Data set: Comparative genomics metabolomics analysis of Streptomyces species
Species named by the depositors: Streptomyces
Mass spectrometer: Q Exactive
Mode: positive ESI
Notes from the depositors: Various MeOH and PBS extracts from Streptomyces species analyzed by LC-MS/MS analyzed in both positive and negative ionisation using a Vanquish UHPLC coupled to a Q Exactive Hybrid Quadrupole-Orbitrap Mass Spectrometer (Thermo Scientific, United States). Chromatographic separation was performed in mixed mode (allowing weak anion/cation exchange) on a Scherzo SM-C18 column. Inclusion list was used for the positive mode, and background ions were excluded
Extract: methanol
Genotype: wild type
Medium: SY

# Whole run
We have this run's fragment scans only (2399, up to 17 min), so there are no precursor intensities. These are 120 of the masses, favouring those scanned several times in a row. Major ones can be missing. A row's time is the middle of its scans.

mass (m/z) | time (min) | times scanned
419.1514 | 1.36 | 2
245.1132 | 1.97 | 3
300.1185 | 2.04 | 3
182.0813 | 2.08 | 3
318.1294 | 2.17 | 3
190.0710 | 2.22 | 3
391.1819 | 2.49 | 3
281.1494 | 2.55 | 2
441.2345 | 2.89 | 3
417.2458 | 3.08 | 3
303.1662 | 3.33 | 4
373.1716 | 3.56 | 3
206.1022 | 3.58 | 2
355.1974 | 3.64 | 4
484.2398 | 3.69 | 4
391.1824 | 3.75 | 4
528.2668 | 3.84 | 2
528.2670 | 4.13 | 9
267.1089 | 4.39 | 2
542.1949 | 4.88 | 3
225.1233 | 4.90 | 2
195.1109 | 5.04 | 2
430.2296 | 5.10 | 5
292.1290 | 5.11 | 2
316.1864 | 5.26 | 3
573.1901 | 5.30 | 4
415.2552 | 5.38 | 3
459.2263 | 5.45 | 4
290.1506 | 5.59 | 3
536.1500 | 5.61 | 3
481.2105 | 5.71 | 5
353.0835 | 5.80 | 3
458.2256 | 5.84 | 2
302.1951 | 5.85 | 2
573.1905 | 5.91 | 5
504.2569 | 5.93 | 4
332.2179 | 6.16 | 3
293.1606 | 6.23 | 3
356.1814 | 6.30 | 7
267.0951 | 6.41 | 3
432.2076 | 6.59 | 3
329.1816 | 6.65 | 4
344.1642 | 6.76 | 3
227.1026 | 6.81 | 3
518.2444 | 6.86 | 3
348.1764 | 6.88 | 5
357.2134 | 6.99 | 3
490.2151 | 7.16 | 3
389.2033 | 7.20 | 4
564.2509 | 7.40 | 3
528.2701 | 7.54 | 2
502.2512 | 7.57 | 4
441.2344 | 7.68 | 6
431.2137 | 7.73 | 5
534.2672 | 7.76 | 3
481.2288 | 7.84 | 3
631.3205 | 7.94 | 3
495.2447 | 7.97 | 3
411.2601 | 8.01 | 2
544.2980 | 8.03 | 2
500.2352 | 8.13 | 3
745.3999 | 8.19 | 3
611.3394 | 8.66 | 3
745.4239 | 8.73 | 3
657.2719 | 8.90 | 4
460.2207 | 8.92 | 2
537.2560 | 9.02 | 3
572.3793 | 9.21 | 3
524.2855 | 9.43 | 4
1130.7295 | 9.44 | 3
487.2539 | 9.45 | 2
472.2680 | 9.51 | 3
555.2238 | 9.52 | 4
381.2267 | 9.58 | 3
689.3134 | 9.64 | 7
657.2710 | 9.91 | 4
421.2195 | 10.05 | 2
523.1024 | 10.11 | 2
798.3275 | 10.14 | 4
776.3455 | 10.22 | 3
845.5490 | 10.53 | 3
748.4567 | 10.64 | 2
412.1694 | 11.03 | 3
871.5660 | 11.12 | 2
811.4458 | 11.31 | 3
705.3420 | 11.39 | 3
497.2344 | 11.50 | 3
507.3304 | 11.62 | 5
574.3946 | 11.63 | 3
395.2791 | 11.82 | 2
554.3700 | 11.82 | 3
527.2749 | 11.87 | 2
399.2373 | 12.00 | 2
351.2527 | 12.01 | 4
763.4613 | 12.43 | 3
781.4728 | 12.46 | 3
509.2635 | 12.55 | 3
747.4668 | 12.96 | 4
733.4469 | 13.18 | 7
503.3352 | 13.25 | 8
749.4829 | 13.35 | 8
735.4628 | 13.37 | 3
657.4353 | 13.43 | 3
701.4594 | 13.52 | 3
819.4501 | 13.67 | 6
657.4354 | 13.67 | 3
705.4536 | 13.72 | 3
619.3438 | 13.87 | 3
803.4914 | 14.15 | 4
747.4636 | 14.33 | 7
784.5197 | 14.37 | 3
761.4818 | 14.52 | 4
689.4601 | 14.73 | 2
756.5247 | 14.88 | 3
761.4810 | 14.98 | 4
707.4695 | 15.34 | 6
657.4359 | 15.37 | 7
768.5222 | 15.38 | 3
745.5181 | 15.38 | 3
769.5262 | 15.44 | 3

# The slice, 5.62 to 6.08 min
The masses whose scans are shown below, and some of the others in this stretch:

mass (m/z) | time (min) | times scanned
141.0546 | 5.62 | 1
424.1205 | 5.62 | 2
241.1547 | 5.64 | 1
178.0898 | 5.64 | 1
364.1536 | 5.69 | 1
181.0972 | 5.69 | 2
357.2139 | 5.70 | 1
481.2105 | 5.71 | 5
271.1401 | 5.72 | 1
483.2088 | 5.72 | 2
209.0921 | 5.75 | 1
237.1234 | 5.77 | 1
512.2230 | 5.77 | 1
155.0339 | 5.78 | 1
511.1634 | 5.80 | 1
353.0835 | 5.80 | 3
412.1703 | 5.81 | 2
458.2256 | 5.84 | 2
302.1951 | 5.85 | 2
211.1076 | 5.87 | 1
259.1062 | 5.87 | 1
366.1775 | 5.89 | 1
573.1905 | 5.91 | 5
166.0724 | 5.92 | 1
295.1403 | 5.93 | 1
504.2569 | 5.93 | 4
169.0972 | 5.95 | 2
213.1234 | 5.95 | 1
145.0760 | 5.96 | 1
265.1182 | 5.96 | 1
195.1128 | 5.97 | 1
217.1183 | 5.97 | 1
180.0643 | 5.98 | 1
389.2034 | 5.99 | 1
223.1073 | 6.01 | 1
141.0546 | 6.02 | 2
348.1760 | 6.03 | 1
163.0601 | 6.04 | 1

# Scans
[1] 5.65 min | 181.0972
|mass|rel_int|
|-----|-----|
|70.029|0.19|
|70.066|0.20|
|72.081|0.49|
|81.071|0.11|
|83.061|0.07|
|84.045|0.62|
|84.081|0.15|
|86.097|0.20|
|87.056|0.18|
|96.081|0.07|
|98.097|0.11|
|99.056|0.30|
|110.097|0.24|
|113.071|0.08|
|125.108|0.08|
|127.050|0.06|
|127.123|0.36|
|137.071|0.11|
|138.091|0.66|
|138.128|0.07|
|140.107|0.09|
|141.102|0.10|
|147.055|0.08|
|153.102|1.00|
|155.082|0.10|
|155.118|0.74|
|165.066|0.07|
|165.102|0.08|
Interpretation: Ion formula probably C9H13N2O2+.
Assigned peaks: 70.029: C3H4NO+; 70.066: C4H8N+; 72.081: C4H10N+; 81.071: C6H9+; 83.061: C4H7N2+ loss of C5H6O2; 84.045: C4H6NO+ loss of C5H7NO; 84.081: C5H10N+ loss of C4H3NO2; 87.056: C3H7N2O+ loss of C6H6O; 96.081: C6H10N+ loss of C3H3NO2; 98.097: C6H12N+ loss of C3HNO2; 99.056: C4H7N2O+ loss of C5H6O; 110.097: C7H12N+ loss of C2HNO2; 113.071: C5H9N2O+ loss of C4H4O; 125.108: C7H13N2+ loss of C2O2; 127.050: C5H7N2O2+ loss of C4H6; 137.071: C7H9N2O+ loss of C2H4O; 138.091: C8H12NO+ loss of HNCO; 147.055: C8H7N2O+; 153.102: C8H13N2O+ loss of CO; 155.082: C7H11N2O2+ loss of C2H2; 165.066: C8H9N2O2+ loss of CH4

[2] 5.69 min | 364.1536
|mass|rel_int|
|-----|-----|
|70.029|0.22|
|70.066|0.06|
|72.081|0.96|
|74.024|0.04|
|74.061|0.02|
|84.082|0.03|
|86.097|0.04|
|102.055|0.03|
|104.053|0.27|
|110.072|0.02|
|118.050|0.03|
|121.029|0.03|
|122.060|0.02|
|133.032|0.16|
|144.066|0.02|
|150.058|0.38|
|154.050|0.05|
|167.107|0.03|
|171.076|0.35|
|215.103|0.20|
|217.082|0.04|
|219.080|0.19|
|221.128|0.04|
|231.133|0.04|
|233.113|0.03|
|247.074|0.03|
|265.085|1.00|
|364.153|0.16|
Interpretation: Tentatively Val-Asp-Met, CSCCC(NC(=O)C(CC(=O)O)NC(=O)C(N)C(C)C)C(=O)O or a related isomer (C14H25N3O6S, [M+H]+).
Assigned peaks: 70.029: C3H4NO+; 70.066: C4H8N+; 72.081: C4H10N+; 86.097: C5H12N+; 104.053: C4H10NS+; 133.032: C5H9O2S+; 150.058: C5H12NO2S+; 154.050: C7H8NO3+; 171.076: C7H11N2O3+; 215.103: C9H15N2O4+; 217.082: C8H13N2O5+; 219.080: C8H15N2O3S+; 265.085: C9H17N2O5S+ loss of C5H9NO; 364.153: precursor
Structure candidates for C14H25N3O6S [M+H]+, most likely first: Val-Asp-Met, CSCCC(NC(=O)C(CC(=O)O)NC(=O)C(N)C(C)C)C(=O)O (28%); CSCCC(NC(=O)CC(NC(=O)C(N)C(C)C)C(=O)O)C(=O)O (in silico) (14%); none of these (58%)

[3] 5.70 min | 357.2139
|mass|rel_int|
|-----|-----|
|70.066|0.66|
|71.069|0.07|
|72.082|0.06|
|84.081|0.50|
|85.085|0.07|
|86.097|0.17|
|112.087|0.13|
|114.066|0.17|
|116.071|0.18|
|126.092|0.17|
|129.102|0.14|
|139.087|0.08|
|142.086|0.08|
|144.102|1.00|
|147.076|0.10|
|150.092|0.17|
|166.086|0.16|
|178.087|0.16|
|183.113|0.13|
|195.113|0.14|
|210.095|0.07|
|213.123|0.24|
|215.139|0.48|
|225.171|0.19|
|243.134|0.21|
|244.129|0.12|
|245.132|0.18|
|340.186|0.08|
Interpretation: Ion C16H29N4O5+, likely [M+H]+ of C16H28N4O5; structure open.
Assigned peaks: 70.066: C4H8N+; 72.082: C4H10N+; 84.081: C5H10N+; 86.097: C5H12N+; 112.087: C5H10N3+; 114.066: C4H8N3O+; 116.071: C5H10NO2+; 126.092: C7H12NO+; 129.102: C6H13N2O+; 139.087: C7H11N2O+; 142.086: C7H12NO2+; 144.102: C7H14NO2+; 147.076: C5H11N2O3+; 150.092: C9H12NO+; 166.086: C9H12NO2+; 178.087: C10H12NO2+; 183.113: C9H15N2O2+; 195.113: C10H15N2O2+; 213.123: C10H17N2O3+; 215.139: C10H19N2O3+; 225.171: C11H21N4O+; 243.134: C11H19N2O4+; 244.129: C10H18N3O4+

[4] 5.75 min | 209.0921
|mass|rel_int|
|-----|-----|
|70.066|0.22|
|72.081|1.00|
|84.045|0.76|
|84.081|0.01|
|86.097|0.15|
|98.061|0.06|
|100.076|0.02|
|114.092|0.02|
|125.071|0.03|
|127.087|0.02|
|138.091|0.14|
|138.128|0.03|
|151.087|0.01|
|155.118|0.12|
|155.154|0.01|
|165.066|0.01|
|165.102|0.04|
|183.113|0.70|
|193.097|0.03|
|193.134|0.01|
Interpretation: Ion formula probably C10H13N2O3+.
Assigned peaks: 70.066: C4H8N+; 72.081: C4H10N+; 84.045: C4H6NO+; 98.061: C5H8NO+; 138.091: C8H12NO+ loss of C2HNO2

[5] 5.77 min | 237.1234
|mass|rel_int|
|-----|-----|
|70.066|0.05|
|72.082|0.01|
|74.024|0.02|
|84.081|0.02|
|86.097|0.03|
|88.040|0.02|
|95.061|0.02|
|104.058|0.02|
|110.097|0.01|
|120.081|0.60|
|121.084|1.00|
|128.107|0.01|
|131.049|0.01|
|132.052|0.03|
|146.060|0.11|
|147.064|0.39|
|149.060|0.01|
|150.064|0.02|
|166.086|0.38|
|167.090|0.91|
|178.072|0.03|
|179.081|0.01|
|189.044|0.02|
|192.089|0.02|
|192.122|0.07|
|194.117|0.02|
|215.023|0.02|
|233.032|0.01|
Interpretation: Ion C12H17N2O3+, likely [M+H]+ of C12H16N2O3; structure open.

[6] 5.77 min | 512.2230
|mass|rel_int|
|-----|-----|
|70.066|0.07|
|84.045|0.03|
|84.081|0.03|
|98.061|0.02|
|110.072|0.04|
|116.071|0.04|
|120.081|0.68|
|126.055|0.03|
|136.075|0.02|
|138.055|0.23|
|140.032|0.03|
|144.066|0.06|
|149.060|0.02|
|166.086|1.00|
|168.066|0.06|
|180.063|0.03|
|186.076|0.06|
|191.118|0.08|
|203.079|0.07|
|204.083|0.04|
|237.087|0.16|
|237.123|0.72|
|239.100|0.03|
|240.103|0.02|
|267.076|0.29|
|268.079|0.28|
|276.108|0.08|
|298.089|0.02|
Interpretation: By mass alone: 168.066 C8H10NO3+, 144.066 C6H10NO3+, 138.055 C7H8NO2+, 120.081 C8H10N+. Often a marker: 120.081 (phenylalanine immonium); isomers are possible.

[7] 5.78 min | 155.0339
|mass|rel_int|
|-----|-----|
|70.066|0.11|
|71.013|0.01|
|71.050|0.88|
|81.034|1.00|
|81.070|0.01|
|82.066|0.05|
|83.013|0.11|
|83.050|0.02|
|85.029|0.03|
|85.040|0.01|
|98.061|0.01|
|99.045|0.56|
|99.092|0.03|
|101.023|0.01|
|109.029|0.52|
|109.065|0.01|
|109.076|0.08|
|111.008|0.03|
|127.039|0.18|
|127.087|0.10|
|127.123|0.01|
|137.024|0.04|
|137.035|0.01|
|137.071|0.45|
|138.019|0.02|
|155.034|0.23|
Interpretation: Mass differences fit CO to 127.039, CH2O2 to 109.029, C2H2O3 to 81.034. By mass alone: 127.039 C6H7O3+, 109.029 C6H5O2+, 99.045 C5H7O2+, 83.013 C4H3O2+.

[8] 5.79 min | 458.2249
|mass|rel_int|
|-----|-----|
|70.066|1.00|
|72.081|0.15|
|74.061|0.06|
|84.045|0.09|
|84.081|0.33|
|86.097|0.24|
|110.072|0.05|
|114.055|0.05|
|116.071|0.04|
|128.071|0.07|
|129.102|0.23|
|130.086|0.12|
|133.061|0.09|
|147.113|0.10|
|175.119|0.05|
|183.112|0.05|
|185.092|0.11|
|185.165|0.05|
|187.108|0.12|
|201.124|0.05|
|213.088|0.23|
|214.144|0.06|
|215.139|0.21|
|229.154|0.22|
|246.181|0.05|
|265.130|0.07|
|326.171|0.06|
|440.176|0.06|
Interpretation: By mass alone: 147.113 C6H15N2O2+, 130.086 C6H12NO2+, 129.102 C6H13N2O+, 128.071 C6H10NO2+, 110.072 C5H8N3+, 84.081 C5H10N+, 84.045 C4H6NO+. Often a marker: 84.081 (lysine or pipecolate immonium); isomers are possible.

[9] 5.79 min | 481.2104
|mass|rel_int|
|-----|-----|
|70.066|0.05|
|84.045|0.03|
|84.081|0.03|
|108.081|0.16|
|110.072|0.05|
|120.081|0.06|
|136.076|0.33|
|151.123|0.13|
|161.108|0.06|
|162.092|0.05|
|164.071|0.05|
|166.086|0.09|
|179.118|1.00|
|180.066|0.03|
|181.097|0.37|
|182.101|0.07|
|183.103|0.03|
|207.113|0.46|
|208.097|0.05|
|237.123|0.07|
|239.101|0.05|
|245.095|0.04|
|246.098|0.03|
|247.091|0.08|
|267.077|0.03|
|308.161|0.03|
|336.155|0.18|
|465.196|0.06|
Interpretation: By mass alone: 161.108 C10H13N2+, 151.123 C9H15N2+, 136.076 C8H10NO+, 120.081 C8H10N+, 108.081 C7H10N+. Often a marker: 136.076 (tyrosine immonium); isomers are possible.

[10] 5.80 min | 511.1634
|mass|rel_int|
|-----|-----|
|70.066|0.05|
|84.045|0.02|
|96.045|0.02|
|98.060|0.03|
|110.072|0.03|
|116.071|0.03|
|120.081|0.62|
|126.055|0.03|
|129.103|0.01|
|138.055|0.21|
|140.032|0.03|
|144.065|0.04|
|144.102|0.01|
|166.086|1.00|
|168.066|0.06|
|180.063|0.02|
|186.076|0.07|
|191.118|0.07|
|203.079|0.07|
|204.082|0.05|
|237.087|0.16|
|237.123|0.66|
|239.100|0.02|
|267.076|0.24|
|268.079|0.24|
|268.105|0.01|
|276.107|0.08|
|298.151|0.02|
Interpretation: By mass alone: 168.066 C8H10NO3+, 138.055 C7H8NO2+, 120.081 C8H10N+. Often a marker: 120.081 (phenylalanine immonium); isomers are possible.

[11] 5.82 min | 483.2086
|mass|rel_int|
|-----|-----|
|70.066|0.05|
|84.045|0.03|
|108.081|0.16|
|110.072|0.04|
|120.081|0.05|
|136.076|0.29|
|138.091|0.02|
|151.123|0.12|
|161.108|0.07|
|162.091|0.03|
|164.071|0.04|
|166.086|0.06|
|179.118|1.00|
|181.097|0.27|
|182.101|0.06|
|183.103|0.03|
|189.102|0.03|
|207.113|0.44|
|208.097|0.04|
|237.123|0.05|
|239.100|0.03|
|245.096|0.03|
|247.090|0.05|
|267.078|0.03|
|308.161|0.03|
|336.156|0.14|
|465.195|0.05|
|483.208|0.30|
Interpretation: By mass alone: 161.108 C10H13N2+, 151.123 C9H15N2+, 136.076 C8H10NO+, 120.081 C8H10N+, 108.081 C7H10N+. Often a marker: 136.076 (tyrosine immonium); isomers are possible. Candidate ion formulas, none certain: C21H31N4O9+ 0.47.

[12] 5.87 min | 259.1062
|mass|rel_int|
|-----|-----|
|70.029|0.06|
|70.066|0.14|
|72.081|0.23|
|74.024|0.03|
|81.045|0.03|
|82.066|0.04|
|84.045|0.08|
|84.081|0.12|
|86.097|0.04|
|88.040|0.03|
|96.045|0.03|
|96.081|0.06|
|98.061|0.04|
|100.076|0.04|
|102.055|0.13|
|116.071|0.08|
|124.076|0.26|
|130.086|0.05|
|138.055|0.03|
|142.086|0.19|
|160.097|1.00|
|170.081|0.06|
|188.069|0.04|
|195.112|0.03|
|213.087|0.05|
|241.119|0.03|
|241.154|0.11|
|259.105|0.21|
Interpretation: By mass alone: 170.081 C8H12NO3+, 142.086 C7H12NO2+, 124.076 C7H10NO+, 116.071 C5H10NO2+, 102.055 C4H8NO2+, 96.081 C6H10N+, 84.081 C5H10N+, 84.045 C4H6NO+.

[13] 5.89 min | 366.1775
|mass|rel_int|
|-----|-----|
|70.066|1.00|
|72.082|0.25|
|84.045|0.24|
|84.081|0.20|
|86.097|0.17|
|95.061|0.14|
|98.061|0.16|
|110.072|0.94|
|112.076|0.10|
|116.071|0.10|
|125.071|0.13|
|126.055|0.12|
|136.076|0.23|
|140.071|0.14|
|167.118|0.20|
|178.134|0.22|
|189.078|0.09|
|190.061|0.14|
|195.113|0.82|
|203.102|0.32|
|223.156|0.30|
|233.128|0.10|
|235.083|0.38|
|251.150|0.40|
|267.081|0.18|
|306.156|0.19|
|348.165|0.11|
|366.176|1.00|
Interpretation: Mass differences fit C2H4O2 to 306.156. By mass alone: 167.118 C9H15N2O+, 140.071 C7H10NO2+, 136.076 C8H10NO+, 126.055 C6H8NO2+, 125.071 C6H9N2O+, 116.071 C5H10NO2+, 112.076 C6H10NO+, 110.072 C5H8N3+, 98.061 C5H8NO+, 95.061 C5H7N2+, 86.097 C5H12N+, 84.081 C5H10N+, 84.045 C4H6NO+. Often a marker: 136.076 (tyrosine immonium), 110.072 (histidine immonium), 86.097 (leucine or isoleucine immonium); isomers are possible.

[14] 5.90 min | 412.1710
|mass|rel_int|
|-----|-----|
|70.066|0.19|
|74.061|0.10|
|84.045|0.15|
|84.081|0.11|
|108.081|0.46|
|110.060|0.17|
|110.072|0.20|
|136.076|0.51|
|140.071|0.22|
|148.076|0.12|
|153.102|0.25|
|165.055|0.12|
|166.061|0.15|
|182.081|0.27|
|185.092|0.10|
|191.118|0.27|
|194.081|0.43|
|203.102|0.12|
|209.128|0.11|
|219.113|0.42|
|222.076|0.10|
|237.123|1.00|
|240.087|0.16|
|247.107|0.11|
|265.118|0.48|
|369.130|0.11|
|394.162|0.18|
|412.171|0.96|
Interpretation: Ion C18H26N3O8+, likely [M+H]+ of C18H25N3O8; structure open. A better scan would help confirm this.
Assigned peaks: 70.066: C4H8N+; 74.061: C3H8NO+; 84.045: C4H6NO+; 84.081: C5H10N+; 108.081: C7H10N+; 110.060: C6H8NO+; 110.072: C5H8N3+; 136.076: C8H10NO+; 140.071: C7H10NO2+; 148.076: C9H10NO+; 153.102: C8H13N2O+; 165.055: C9H9O3+; 166.061: C7H8N3O2+; 182.081: C9H12NO3+; 185.092: C8H13N2O3+; 191.118: C11H15N2O+; 194.081: C10H12NO3+; 203.102: C8H15N2O4+; 209.128: C11H17N2O2+; 219.113: C12H15N2O2+; 222.076: C11H12NO4+; 237.123: C12H17N2O3+; 240.087: C11H14NO5+; 265.118: C13H17N2O4+; 369.130: C16H21N2O8+ loss of C2H5N; 394.162: C18H24N3O7+ loss of H2O; 412.171: precursor
Structure candidates for C18H25N3O8 [M+H]+, most likely first: Thr-Glu-Tyr, CC(O)C(N)C(=O)NC(CCC(=O)O)C(=O)NC(Cc1ccc(O)cc1)C(=O)O (32%); Glu-Thr-Tyr, CC(O)C(NC(=O)C(N)CCC(=O)O)C(=O)NC(Cc1ccc(O)cc1)C(=O)O (3%); none of these (65%)

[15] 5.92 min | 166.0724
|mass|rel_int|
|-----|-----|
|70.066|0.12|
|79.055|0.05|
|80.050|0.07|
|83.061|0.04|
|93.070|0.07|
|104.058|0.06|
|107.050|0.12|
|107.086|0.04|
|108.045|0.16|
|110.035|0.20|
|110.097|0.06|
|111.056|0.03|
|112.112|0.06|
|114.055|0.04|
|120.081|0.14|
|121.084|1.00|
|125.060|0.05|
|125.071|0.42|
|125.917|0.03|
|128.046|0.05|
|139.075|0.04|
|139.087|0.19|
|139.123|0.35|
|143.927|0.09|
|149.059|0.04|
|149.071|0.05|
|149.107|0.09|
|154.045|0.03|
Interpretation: Ion formula probably C6H8N5O+. A better scan would help confirm this. Much of the strong signal is not assigned to this ion.

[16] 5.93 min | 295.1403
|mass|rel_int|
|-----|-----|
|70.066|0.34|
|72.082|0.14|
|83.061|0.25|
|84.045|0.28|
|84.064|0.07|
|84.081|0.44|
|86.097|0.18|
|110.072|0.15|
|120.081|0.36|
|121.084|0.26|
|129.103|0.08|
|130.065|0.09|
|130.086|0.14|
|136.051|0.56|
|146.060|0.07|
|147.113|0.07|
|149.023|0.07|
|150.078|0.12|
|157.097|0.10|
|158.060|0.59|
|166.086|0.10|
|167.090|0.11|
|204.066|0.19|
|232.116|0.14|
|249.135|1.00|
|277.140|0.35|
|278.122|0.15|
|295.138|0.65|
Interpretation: Mass differences fit CH2O2 to 249.135. Candidate ion formulas, none certain: C13H19N4O4+ 0.63. If right, neutral C13H18N4O4, [M+H]+. If C13H19N4O4+: fragment formulas: 249.135 C12H17N4O2+, 204.066 C11H10NO3+, 166.086 C9H12NO2+, 158.060 C10H8NO+, 157.097 C7H13N2O2+, 149.023 C8H5O3+, 147.113 C6H15N2O2+, 146.060 C9H8NO+, 136.051 C6H6N3O+, 130.086 C6H12NO2+, 130.065 C9H8N+, 129.103 C6H13N2O+, 120.081 C8H10N+, 110.072 C5H8N3+, 86.097 C5H12N+, 84.081 C5H10N+, 84.045 C4H6NO+, 83.061 C4H7N2+, 72.082 C4H10N+, 70.066 C4H8N+.

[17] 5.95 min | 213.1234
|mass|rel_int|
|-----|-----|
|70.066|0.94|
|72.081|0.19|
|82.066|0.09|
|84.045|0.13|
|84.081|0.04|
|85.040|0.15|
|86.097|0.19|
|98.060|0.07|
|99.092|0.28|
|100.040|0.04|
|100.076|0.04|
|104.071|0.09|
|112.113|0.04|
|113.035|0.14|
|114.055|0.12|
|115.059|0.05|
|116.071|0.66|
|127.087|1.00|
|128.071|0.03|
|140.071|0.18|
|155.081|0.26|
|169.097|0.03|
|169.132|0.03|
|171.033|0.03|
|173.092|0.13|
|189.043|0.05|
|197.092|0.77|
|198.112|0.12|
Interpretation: Composition C10H17N2O3+; not identified further. Likely class: Carboxylic acids and derivatives.
Assigned peaks: 70.066: C4H8N+; 72.081: C4H10N+; 82.066: C5H8N+; 84.045: C4H6NO+; 84.081: C5H10N+; 85.040: C3H5N2O+; 86.097: C5H12N+; 98.060: C5H8NO+; 99.092: C5H11N2+; 100.040: C4H6NO2+; 104.071: C4H10NO2+; 112.113: C7H14N+; 113.035: C4H5N2O2+; 114.055: C5H8NO2+ loss of C5H9NO; 116.071: C5H10NO2+ loss of C5H7NO; 127.087: C6H11N2O+ loss of C4H6O2; 140.071: C7H10NO2+ loss of C3H7NO; 155.081: C7H11N2O2+ loss of C3H6O; 173.092: C7H13N2O3+ loss of C3H4; 197.092: C9H13N2O3+ loss of CH4

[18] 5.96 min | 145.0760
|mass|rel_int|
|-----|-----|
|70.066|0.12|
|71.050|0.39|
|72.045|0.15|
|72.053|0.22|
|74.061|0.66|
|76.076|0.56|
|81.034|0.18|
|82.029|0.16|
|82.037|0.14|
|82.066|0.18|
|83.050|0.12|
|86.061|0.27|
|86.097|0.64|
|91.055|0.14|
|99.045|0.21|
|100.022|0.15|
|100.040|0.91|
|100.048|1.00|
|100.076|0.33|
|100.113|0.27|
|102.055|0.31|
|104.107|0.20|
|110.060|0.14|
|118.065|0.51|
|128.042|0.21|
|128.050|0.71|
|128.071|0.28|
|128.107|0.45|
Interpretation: Ion formula probably C9H9N2+. Another ion of the same compound would help confirm this. Much of the strong signal is not assigned to this ion.

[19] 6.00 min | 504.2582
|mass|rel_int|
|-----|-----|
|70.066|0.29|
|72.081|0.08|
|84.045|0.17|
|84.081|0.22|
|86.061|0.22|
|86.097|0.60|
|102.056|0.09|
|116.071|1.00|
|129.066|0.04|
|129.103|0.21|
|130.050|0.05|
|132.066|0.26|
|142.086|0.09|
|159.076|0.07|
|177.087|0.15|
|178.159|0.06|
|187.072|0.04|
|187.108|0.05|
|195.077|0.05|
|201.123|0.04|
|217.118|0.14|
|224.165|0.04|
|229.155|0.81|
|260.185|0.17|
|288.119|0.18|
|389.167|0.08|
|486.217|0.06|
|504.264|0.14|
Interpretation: By mass alone: 159.076 C6H11N2O3+, 142.086 C7H12NO2+, 132.066 C5H10NO3+, 129.103 C6H13N2O+, 116.071 C5H10NO2+, 102.056 C4H8NO2+, 86.097 C5H12N+, 86.061 C4H8NO+, 84.081 C5H10N+, 84.045 C4H6NO+. Often a marker: 86.097 (leucine or isoleucine immonium), 84.081 (lysine or pipecolate immonium), 84.045 (glutamate or glutamine fragment); isomers are possible.

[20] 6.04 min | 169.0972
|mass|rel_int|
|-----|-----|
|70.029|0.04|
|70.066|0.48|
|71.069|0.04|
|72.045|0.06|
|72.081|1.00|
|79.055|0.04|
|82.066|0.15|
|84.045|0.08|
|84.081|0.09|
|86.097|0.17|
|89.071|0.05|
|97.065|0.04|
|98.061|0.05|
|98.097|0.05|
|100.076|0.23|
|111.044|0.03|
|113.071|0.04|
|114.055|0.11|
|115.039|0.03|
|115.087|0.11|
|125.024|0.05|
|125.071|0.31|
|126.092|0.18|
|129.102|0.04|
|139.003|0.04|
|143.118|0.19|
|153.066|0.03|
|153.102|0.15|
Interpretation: Ion C8H13N2O2+, likely [M+H]+ of C8H12N2O2; structure open.
Assigned peaks: 70.029: C3H4NO+ loss of C5H9NO; 70.066: C4H8N+ loss of C4H5NO2; 72.045: C3H6NO+ loss of C5H7NO; 72.081: C4H10N+ loss of C4H3NO2; 82.066: C5H8N+ loss of C3H5NO2; 84.045: C4H6NO+ loss of C4H7NO; 84.081: C5H10N+ loss of C3H3NO2; 86.097: C5H12N+ loss of C3HNO2; 89.071: C3H9N2O+ loss of C5H4O; 97.065: C6H9O+ loss of C2H4N2O; 98.061: C5H8NO+ loss of C3H5NO; 98.097: C6H12N+ loss of C2HNO2; 100.076: C5H10NO+ loss of C3H3NO; 113.071: C5H9N2O+ loss of C3H4O; 114.055: C5H8NO2+ loss of C3H5N; 115.087: C5H11N2O+ loss of C3H2O; 125.071: C6H9N2O+ loss of C2H4O; 126.092: C7H12NO+ loss of HNCO
Structure candidates for C8H12N2O2 [M+H]+, most likely first: N-prop-2-enoylpyrrolidine-2-carboxamide, C=CC(=O)NC(=O)C1CCCN1 (9%); Cyclo(-Ala-Pro), CC1N=C(O)C2CCCN2C1=O (5%); none of these (86%)

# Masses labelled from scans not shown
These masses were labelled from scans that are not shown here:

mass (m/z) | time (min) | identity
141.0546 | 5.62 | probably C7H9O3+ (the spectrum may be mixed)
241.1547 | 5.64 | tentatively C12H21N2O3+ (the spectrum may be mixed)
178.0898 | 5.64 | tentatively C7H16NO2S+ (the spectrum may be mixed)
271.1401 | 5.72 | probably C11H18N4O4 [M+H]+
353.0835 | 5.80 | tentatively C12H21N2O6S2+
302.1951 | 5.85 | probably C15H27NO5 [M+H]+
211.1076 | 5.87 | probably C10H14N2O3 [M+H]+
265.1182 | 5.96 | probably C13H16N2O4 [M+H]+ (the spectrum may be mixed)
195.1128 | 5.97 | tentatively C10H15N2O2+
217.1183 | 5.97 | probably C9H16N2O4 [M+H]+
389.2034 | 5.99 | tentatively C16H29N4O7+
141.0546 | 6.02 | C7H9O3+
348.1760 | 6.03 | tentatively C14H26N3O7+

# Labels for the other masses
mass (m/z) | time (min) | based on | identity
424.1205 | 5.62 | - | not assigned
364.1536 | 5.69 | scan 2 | tentatively Val-Asp-Met or an isomer, C14H25N3O6S [M+H]+
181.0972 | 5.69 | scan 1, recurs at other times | tentatively C9H13N2O2+ (perhaps background, or a peak's tail)
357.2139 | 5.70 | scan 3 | probably C16H28N4O5 [M+H]+
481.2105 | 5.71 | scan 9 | not assigned
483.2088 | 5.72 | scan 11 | not assigned
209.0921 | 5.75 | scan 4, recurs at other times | tentatively C10H13N2O3+ (perhaps background, or a peak's tail)
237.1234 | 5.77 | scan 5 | probably C12H16N2O3 [M+H]+
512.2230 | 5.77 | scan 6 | not assigned
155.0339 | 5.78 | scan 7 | not assigned
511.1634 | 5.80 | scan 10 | not assigned
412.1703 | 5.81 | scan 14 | probably C18H25N3O8 [M+H]+
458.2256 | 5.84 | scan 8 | not assigned
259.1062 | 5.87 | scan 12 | not assigned
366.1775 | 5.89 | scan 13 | not assigned
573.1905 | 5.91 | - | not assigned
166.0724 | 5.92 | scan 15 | tentatively C6H8N5O+ (the spectrum may be mixed)
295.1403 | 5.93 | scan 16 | not assigned
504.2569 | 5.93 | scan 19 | not assigned
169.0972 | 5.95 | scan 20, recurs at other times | probably C8H12N2O2 [M+H]+ (perhaps background, or a peak's tail)
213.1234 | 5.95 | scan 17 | C10H17N2O3+
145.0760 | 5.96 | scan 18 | tentatively C9H9N2+ (the spectrum may be mixed)
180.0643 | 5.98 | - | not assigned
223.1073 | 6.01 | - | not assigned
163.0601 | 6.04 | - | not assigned